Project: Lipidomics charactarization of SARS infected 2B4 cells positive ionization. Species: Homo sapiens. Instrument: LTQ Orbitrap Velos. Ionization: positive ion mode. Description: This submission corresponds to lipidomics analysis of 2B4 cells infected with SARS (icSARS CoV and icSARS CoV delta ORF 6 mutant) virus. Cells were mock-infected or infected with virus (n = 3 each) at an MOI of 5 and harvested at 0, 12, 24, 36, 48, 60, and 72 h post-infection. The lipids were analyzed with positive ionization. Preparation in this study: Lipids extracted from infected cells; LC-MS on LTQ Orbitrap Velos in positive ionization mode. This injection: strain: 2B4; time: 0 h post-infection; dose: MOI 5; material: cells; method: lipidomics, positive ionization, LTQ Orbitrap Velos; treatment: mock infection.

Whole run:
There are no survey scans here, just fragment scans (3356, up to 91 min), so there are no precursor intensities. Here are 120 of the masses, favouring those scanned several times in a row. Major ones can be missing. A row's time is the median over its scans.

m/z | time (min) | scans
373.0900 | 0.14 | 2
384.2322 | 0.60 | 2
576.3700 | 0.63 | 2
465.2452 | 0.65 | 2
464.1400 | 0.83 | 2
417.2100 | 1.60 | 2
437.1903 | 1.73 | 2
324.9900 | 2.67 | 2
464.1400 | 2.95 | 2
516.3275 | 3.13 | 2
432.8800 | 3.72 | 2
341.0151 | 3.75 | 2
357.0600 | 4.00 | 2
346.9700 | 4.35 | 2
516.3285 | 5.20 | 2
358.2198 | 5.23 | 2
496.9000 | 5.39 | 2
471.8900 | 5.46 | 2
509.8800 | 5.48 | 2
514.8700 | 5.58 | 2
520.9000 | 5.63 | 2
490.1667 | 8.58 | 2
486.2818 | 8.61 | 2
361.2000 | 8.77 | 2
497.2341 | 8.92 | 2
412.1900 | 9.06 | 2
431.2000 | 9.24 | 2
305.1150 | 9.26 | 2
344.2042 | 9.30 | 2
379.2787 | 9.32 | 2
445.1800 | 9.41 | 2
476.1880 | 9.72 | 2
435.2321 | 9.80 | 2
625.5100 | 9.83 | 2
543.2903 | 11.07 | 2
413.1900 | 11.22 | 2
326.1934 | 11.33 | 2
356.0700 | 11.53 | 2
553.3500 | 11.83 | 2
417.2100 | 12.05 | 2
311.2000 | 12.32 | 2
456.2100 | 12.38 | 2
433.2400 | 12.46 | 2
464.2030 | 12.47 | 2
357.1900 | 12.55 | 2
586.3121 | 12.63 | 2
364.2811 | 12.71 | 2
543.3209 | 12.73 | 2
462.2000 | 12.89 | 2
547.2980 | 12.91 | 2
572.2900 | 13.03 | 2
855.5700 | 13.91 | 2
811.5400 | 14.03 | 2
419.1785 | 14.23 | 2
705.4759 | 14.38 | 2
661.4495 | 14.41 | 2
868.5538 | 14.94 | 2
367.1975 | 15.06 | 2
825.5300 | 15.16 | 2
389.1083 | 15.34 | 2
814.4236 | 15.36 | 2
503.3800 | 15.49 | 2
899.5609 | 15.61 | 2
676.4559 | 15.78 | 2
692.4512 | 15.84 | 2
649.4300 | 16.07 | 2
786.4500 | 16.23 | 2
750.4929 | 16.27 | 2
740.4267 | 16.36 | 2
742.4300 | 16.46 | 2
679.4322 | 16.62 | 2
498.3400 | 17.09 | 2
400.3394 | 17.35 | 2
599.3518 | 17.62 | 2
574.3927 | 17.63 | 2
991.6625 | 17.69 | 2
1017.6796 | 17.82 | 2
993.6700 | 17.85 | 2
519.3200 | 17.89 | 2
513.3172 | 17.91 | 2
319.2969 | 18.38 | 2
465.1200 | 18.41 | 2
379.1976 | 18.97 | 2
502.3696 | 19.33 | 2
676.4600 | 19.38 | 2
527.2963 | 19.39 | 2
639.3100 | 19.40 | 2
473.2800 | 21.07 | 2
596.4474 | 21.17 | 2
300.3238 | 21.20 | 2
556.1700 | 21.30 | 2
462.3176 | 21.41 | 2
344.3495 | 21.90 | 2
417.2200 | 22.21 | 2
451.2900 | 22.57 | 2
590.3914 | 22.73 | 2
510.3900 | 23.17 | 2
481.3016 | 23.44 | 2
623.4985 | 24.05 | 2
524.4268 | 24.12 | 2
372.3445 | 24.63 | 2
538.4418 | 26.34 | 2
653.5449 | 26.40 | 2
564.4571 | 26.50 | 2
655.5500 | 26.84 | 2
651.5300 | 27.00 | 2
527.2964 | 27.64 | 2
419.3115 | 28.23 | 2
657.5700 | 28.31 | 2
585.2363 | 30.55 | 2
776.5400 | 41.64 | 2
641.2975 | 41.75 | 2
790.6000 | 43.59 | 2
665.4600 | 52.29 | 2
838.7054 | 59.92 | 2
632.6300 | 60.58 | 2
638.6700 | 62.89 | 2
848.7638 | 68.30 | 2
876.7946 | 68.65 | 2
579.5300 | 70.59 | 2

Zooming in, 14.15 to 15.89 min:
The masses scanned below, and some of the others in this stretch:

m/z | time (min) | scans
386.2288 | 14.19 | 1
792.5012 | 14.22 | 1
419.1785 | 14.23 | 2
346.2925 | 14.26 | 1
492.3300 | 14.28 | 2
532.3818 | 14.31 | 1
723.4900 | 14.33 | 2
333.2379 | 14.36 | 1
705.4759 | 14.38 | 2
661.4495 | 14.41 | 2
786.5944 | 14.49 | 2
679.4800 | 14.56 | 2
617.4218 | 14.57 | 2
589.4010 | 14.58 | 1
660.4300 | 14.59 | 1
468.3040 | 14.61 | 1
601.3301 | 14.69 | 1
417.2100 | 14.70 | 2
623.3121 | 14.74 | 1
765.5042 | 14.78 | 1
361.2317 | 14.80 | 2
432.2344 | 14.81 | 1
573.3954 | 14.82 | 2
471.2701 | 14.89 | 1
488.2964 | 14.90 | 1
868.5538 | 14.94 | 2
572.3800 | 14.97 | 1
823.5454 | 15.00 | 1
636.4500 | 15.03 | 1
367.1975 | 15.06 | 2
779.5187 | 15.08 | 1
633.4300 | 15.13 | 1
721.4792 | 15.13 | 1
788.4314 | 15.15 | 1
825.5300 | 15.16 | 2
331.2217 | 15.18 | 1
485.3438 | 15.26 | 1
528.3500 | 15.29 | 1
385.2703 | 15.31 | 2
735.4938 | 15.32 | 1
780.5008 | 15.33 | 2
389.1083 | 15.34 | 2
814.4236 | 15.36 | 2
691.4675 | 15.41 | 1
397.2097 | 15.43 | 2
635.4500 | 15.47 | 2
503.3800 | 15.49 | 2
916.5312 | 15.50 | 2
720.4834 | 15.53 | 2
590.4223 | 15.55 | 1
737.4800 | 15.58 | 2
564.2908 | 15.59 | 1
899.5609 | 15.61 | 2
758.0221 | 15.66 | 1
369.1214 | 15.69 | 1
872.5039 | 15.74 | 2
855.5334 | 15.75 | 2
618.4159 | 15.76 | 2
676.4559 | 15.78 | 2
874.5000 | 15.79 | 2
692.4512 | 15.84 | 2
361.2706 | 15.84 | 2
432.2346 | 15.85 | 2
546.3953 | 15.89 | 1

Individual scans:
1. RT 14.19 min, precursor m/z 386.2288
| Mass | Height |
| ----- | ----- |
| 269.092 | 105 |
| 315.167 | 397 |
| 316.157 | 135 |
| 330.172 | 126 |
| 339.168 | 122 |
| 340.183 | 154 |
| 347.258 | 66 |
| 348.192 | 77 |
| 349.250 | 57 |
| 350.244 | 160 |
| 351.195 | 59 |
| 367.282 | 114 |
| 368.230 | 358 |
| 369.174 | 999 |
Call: Best ion formula, uncertain: C23H32NO4+. A better scan would help confirm this. Much of the strong signal is not assigned to this ion.

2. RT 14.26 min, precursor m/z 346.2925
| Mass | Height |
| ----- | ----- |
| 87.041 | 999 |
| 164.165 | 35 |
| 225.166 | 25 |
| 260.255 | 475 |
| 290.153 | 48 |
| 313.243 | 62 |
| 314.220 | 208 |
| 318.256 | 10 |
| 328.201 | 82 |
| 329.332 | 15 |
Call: Best ion formula, uncertain: C19H40NO4+. Much of the strong signal is not assigned to this ion.

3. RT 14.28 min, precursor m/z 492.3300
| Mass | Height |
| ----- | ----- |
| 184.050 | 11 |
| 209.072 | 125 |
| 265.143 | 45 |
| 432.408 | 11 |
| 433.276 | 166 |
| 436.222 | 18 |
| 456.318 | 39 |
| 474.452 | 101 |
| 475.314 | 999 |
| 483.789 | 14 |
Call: Ion formula C28H46NO6+; adduct and structure open. A better scan would help confirm this. Much of the strong signal is not assigned to this ion.

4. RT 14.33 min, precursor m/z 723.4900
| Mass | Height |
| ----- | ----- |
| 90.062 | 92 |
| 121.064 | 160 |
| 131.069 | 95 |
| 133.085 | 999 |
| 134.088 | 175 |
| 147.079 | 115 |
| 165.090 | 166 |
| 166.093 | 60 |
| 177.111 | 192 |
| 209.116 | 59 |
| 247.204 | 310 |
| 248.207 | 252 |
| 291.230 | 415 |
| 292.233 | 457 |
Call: Small ions: 133.085 C6H13O3+, 131.069 C6H11O3+, 121.064 C8H9O+. No confident formula. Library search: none.

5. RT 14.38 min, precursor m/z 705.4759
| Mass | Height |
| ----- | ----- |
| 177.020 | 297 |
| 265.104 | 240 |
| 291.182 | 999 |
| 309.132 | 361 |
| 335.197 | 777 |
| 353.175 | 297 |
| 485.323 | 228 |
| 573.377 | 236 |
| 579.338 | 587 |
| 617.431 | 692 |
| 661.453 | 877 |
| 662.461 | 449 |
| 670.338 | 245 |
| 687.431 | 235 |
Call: Best ion formula, uncertain: C37H69O12+. A better scan would help confirm this.

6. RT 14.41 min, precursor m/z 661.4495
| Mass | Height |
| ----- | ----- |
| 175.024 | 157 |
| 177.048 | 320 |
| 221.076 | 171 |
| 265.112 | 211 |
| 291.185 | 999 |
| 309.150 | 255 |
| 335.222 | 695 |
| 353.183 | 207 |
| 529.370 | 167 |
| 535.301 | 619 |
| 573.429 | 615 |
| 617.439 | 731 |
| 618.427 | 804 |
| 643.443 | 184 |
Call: Best ion formula, uncertain: C35H65O11+. A better scan would help confirm this.

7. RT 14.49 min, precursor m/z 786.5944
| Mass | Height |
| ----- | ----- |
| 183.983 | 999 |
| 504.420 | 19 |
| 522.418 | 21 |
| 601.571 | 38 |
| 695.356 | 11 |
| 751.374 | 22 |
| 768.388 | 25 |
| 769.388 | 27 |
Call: Best ion formula, uncertain: C44H85NO8P+. Much of the strong signal is not assigned to this ion.

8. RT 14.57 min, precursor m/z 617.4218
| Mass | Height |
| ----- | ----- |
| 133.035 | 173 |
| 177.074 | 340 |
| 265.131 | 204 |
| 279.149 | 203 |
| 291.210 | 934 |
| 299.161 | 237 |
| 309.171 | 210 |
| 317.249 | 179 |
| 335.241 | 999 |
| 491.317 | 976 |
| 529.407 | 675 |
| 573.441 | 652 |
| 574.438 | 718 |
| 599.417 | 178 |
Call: Best ion formula, uncertain: C34H57N4O6+.
Annotated peaks: 177.074 C7H13O5+; 265.131 C17H17N2O+; 309.171 C20H23NO2+•; 491.317 C26H43N4O5+; 529.407 C31H53N4O3+

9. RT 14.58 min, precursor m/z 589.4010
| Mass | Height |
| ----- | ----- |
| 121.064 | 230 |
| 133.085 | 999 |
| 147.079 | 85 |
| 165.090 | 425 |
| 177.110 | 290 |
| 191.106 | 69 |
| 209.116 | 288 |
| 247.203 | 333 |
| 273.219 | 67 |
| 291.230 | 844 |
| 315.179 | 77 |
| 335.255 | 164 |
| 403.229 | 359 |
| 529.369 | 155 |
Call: Likely formula C30H53NO9 ([M+NH4]+, ion C30H57N2O9+).
Annotated peaks: 121.064 C8H9O+; 133.085 C6H13O3+; 147.079 C10H11O+; 165.090 C10H13O2+; 177.110 C8H17O4+; 191.106 C12H15O2+; 209.116 C12H17O3+; 247.203 C17H27O+; 273.219 C19H29O+; 291.230 C19H31O2+; 315.179 C16H27O6+; 335.255 C21H35O3+; 403.229 C20H35O8+; 529.369 C29H53O8+
Ranked candidates for C30H53NO9 [M+NH4]+: CCCCCCCCCc1ccc(OCCOCCOCCOCCOCCOCCOCCOC(N)=O)cc1 (in silico) (11%); none of these (89%)

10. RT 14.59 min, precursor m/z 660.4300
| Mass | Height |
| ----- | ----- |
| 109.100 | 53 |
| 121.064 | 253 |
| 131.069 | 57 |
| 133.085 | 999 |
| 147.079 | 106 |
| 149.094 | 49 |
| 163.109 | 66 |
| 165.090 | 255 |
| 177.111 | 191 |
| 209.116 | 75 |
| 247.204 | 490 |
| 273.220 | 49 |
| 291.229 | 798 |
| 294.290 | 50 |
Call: Small ions: 133.085 C6H13O3+, 131.069 C6H11O3+, 121.064 C8H9O+. No confident formula. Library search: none.

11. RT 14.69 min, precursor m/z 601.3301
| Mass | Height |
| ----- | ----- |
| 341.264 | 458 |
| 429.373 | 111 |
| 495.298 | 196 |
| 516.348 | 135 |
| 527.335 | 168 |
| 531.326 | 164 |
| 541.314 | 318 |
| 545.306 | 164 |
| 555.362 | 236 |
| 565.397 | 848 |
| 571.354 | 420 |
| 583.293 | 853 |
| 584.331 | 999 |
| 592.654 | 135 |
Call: Ion formula C27H54O12P+; adduct and structure open. A better scan would help confirm this.

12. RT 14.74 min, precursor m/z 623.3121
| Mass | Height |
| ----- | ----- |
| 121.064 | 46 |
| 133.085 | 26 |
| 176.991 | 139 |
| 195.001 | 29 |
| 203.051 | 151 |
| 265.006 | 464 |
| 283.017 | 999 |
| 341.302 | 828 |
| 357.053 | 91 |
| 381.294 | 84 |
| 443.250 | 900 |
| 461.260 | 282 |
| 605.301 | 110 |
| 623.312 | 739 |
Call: Probably LPI 18:0, C27H53O12P, as [M+Na]+.
Annotated peaks: 121.064 C8H9O+; 176.991 C3H7NaO5P+; 203.051 C6H12NaO6+; 265.006 C6H11NaO8P+; 283.017 C6H13NaO9P+; 341.302 C21H41O3+; 357.053 C9H19NaO11P+; 381.294 C21H42NaO4+; 443.250 C21H41NaO6P+; 461.260 C21H43NaO7P+; 605.301 C27H51NaO11P+; 623.312 C27H53NaO12P+ (precursor)

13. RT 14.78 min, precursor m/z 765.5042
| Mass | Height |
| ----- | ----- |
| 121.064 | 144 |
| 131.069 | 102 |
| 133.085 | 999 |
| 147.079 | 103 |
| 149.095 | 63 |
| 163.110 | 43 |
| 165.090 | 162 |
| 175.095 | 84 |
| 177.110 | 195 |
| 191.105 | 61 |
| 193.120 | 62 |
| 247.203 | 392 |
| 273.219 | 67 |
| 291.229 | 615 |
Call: Best ion formula, uncertain: C38H73N2O13+.
Annotated peaks: 121.064 C8H9O+; 131.069 C6H11O3+; 133.085 C6H13O3+; 147.079 C10H11O+; 149.095 C10H13O+; 163.110 C11H15O+; 165.090 C10H13O2+; 175.095 C8H15O4+; 177.110 C8H17O4+; 191.105 C12H15O2+; 193.120 C12H17O2+; 247.203 C17H27O+; 273.219 C19H29O+; 291.229 C19H31O2+

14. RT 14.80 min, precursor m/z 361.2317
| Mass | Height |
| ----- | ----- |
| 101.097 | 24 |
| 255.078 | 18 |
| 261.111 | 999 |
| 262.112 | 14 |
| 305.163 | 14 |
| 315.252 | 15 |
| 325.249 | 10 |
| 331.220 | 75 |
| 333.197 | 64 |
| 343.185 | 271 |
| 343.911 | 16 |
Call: Best ion formula, uncertain: C20H34NaO4+. Another ion of the same compound would help confirm this.

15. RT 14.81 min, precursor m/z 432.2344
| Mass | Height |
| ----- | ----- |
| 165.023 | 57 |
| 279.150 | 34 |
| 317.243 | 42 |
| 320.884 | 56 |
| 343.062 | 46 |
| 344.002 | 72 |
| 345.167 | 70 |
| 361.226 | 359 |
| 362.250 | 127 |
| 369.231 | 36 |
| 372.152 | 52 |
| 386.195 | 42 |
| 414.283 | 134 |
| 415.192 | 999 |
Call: Best ion formula, uncertain: C24H34NO6+. A better scan would help confirm this. Much of the strong signal is not assigned to this ion.

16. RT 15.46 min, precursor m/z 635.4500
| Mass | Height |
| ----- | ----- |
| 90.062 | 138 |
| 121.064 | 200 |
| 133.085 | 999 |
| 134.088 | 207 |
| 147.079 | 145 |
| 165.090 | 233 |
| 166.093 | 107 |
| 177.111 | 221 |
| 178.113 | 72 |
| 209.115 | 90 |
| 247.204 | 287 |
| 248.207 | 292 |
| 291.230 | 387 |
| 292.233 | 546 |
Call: [M+NH4]+ of C33H60O10; a weak lead is Nonoxynol-9, CCCCCCCCCc1ccc(OCCOCCOCCOCCOCCOCCOCCOCCOCCO)cc1 or something close to it. The selected precursor is its M+1 isotope peak.

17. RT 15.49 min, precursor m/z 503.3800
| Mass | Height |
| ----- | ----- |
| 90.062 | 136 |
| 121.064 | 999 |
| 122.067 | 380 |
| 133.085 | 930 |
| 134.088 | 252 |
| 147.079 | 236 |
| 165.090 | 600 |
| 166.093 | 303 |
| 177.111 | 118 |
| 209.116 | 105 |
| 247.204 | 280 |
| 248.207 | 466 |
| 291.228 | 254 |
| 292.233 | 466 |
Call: Best ion formula, uncertain: C30H51N2O4+. A better scan would help confirm this.
Annotated peaks: 121.064 C8H9O+; 147.079 C10H11O+; 165.090 C10H13O2+; 209.116 C12H17O3+; 247.204 C17H27O+

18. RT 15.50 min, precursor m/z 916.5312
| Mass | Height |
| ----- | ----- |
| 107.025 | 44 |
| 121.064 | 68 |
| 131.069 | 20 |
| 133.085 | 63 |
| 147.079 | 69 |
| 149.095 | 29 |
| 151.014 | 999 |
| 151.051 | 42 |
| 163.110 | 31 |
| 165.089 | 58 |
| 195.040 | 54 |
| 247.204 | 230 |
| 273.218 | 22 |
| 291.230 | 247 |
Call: Small ions: 133.085 C6H13O3+, 121.064 C8H9O+. No confident formula. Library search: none.

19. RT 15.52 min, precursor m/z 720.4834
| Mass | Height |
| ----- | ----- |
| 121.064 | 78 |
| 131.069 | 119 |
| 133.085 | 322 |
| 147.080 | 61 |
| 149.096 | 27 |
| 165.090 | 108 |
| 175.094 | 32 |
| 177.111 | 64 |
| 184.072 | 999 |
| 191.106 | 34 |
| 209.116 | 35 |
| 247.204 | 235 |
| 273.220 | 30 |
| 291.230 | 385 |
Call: Small ions: 133.085 C6H13O3+, 131.069 C6H11O3+, 121.064 C8H9O+. No confident formula. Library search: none.

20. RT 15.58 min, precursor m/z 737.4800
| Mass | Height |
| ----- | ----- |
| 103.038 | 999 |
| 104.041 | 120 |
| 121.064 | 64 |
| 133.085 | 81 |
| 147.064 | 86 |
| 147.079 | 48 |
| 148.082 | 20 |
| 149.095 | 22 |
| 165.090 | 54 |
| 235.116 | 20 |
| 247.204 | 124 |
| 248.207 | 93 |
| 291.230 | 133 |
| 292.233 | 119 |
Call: Small ions: 133.085 C6H13O3+, 121.064 C8H9O+, 103.038 C4H7O3+. No confident formula. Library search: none.

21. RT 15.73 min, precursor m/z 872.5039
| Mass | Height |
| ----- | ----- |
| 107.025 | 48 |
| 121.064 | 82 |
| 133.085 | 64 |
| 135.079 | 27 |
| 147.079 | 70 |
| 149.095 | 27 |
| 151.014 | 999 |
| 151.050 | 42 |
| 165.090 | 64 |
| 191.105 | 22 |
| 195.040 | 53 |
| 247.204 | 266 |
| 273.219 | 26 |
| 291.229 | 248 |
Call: Best ion formula, uncertain: C48H74NO13+. A better scan would help confirm this. Much of the strong signal is not assigned to this ion.

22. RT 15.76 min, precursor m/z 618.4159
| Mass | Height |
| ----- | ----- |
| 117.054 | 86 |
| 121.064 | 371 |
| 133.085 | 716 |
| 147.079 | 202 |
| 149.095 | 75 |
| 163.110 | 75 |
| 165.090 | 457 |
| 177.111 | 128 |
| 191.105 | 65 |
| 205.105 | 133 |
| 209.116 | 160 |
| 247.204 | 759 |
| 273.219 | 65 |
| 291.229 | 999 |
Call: Likely formula C32H56O10 ([M+NH4]+, ion C32H60NO10+).
Annotated peaks: 117.054 C5H9O3+; 121.064 C8H9O+; 133.085 C6H13O3+; 147.079 C10H11O+; 149.095 C10H13O+; 163.110 C11H15O+; 165.090 C10H13O2+; 177.111 C8H17O4+; 191.105 C12H15O2+; 205.105 C9H17O5+; 209.116 C12H17O3+; 247.204 C17H27O+; 273.219 C19H29O+; 291.229 C19H31O2+
Ranked candidates for C32H56O10 [M+NH4]+: CCCCCCCCCc1ccc(OCCOCCOCCOCCOCCOCCOCCOCCC(=O)O)cc1 (48%); CCCCCCCCCc1ccc(OCCOCCOCCOCCOCCOCCOCCOCC(=O)OC)cc1 (6%); none of these (46%)

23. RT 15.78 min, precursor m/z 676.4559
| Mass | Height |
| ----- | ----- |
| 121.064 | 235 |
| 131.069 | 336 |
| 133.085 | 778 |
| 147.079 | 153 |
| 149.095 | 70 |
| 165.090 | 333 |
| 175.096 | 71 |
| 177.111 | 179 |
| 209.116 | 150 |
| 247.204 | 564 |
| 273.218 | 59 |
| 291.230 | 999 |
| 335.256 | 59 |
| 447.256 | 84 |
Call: Ion formula C35H66NO11+; adduct and structure open. Likely class: Phenol ethers.
Annotated peaks: 121.064 C8H9O+; 131.069 C6H11O3+; 133.085 C6H13O3+; 147.079 C10H11O+; 149.095 C10H13O+; 165.090 C10H13O2+; 175.096 C8H15O4+; 177.111 C8H17O4+; 209.116 C12H17O3+; 247.204 C17H27O+; 273.218 C19H29O+; 291.230 C19H31O2+; 335.256 C21H35O3+; 447.256 C22H39O9+

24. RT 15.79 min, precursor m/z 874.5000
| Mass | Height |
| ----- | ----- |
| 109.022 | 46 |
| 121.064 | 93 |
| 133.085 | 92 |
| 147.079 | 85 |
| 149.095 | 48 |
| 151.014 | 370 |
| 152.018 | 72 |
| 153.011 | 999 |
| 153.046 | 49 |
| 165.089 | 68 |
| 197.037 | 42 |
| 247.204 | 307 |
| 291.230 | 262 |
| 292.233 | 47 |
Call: Small ions: 133.085 C6H13O3+, 121.064 C8H9O+. No confident formula. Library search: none.

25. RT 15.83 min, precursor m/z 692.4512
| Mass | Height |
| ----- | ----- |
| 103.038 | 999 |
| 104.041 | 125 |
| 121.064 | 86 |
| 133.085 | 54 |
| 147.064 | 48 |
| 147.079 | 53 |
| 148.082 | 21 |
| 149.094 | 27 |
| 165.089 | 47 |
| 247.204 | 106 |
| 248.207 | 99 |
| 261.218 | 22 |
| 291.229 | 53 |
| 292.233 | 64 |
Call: Small ions: 133.085 C6H13O3+, 121.064 C8H9O+, 103.038 C4H7O3+. No confident formula. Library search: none.

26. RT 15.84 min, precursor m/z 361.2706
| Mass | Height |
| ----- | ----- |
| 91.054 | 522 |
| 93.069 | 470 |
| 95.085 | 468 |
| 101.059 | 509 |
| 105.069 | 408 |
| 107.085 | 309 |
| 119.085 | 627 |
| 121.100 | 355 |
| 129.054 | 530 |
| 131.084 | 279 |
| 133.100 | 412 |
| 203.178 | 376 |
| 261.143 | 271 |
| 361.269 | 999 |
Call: Ion formula C23H37O3+; adduct and structure open.
Annotated peaks: 91.054 C7H7+; 93.069 C7H9+; 95.085 C7H11+; 101.059 C5H9O2+; 105.069 C8H9+; 107.085 C8H11+; 119.085 C9H11+; 121.100 C9H13+; 129.054 C6H9O3+; 131.084 C10H11+; 133.100 C10H13+; 203.178 C15H23+; 361.269 C23H37O3+ (precursor)

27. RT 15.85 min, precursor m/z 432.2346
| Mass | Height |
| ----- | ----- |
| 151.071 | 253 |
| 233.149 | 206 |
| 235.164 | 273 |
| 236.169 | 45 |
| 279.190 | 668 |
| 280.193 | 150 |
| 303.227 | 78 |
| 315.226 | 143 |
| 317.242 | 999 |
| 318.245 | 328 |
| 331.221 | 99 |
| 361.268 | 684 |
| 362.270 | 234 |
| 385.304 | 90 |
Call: Best ion formula, uncertain: C24H34NO6+. A better scan would help confirm this. Much of the strong signal is not assigned to this ion.

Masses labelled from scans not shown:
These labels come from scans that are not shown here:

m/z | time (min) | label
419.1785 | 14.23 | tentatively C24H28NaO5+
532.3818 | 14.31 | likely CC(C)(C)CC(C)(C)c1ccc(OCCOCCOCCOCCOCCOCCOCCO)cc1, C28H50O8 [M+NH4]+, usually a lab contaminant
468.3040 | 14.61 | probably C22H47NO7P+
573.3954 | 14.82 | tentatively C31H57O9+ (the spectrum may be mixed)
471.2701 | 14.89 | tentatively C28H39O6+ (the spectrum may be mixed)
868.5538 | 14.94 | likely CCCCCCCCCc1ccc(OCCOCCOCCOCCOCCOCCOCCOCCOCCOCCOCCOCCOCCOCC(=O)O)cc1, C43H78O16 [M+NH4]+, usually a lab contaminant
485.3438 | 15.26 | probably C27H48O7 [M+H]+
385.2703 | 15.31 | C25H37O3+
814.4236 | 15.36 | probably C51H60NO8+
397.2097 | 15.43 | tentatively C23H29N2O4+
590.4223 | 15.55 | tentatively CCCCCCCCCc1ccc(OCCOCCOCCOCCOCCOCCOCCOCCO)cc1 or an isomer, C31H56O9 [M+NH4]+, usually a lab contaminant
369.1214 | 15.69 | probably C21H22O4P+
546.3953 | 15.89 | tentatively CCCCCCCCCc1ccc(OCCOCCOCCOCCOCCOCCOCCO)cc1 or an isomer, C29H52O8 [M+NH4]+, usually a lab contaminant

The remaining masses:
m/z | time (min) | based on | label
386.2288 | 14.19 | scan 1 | tentatively C23H32NO4+ (the spectrum may be mixed)
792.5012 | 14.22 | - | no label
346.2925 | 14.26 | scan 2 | tentatively C19H40NO4+ (the spectrum may be mixed)
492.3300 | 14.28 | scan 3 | probably C28H46NO6+ (the spectrum may be mixed)
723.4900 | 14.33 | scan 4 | no label
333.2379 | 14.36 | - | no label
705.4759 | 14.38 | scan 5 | tentatively C37H69O12+
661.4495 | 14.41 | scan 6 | tentatively C35H65O11+
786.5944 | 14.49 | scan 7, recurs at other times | tentatively C44H85NO8P+ (the spectrum may be mixed) (perhaps background, or a peak's tail)
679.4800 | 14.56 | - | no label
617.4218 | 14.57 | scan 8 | tentatively C34H57N4O6+
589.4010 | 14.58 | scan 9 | probably C30H53NO9 [M+NH4]+
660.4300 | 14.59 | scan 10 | no label
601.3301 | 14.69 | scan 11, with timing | probably [M+H]+ of the molecule that gives 623.3121 (likely LPI 18:0)
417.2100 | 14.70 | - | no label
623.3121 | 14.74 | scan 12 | likely LPI 18:0, C27H53O12P [M+Na]+
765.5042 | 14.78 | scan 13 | tentatively C38H73N2O13+
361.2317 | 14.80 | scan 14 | tentatively C20H34NaO4+
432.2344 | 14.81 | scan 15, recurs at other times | tentatively C24H34NO6+ (the spectrum may be mixed) (perhaps background, or a peak's tail)
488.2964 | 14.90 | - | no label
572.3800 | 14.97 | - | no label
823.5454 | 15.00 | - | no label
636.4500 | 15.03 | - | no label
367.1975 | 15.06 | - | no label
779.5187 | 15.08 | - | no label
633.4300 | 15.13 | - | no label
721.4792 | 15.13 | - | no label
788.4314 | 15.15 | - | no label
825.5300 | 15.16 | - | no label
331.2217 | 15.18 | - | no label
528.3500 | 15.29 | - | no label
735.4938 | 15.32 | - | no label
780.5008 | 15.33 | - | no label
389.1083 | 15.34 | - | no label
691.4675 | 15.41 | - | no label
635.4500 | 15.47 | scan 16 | perhaps an isotope peak of C33H64NO10+
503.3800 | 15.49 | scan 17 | tentatively C30H51N2O4+
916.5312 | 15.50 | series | likely an ethoxylated polymer, in a series with steps of C2H4O
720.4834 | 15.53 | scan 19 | no label
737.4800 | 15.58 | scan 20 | no label
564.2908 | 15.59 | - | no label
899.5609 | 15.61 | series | likely an ethoxylated polymer, in a series with steps of C2H4O
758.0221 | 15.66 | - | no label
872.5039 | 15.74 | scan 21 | tentatively C48H74NO13+ (the spectrum may be mixed), in a PEG-type series, so probably a contaminant
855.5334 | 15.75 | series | likely an ethoxylated polymer, in a series with steps of C2H4O
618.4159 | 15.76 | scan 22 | probably C32H56O10 [M+NH4]+
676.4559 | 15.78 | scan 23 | C35H66NO11+
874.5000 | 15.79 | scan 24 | no label
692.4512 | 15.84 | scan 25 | no label
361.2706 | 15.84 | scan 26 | C23H37O3+
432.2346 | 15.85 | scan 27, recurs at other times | tentatively C24H34NO6+ (the spectrum may be mixed) (perhaps background, or a peak's tail)

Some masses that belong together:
- At 14.74 min, 2 masses probably come from one molecule, likely LPI 18:0 (C27H53O12P): 623.3121 [M+Na]+ and 601.3301 [M+H]+.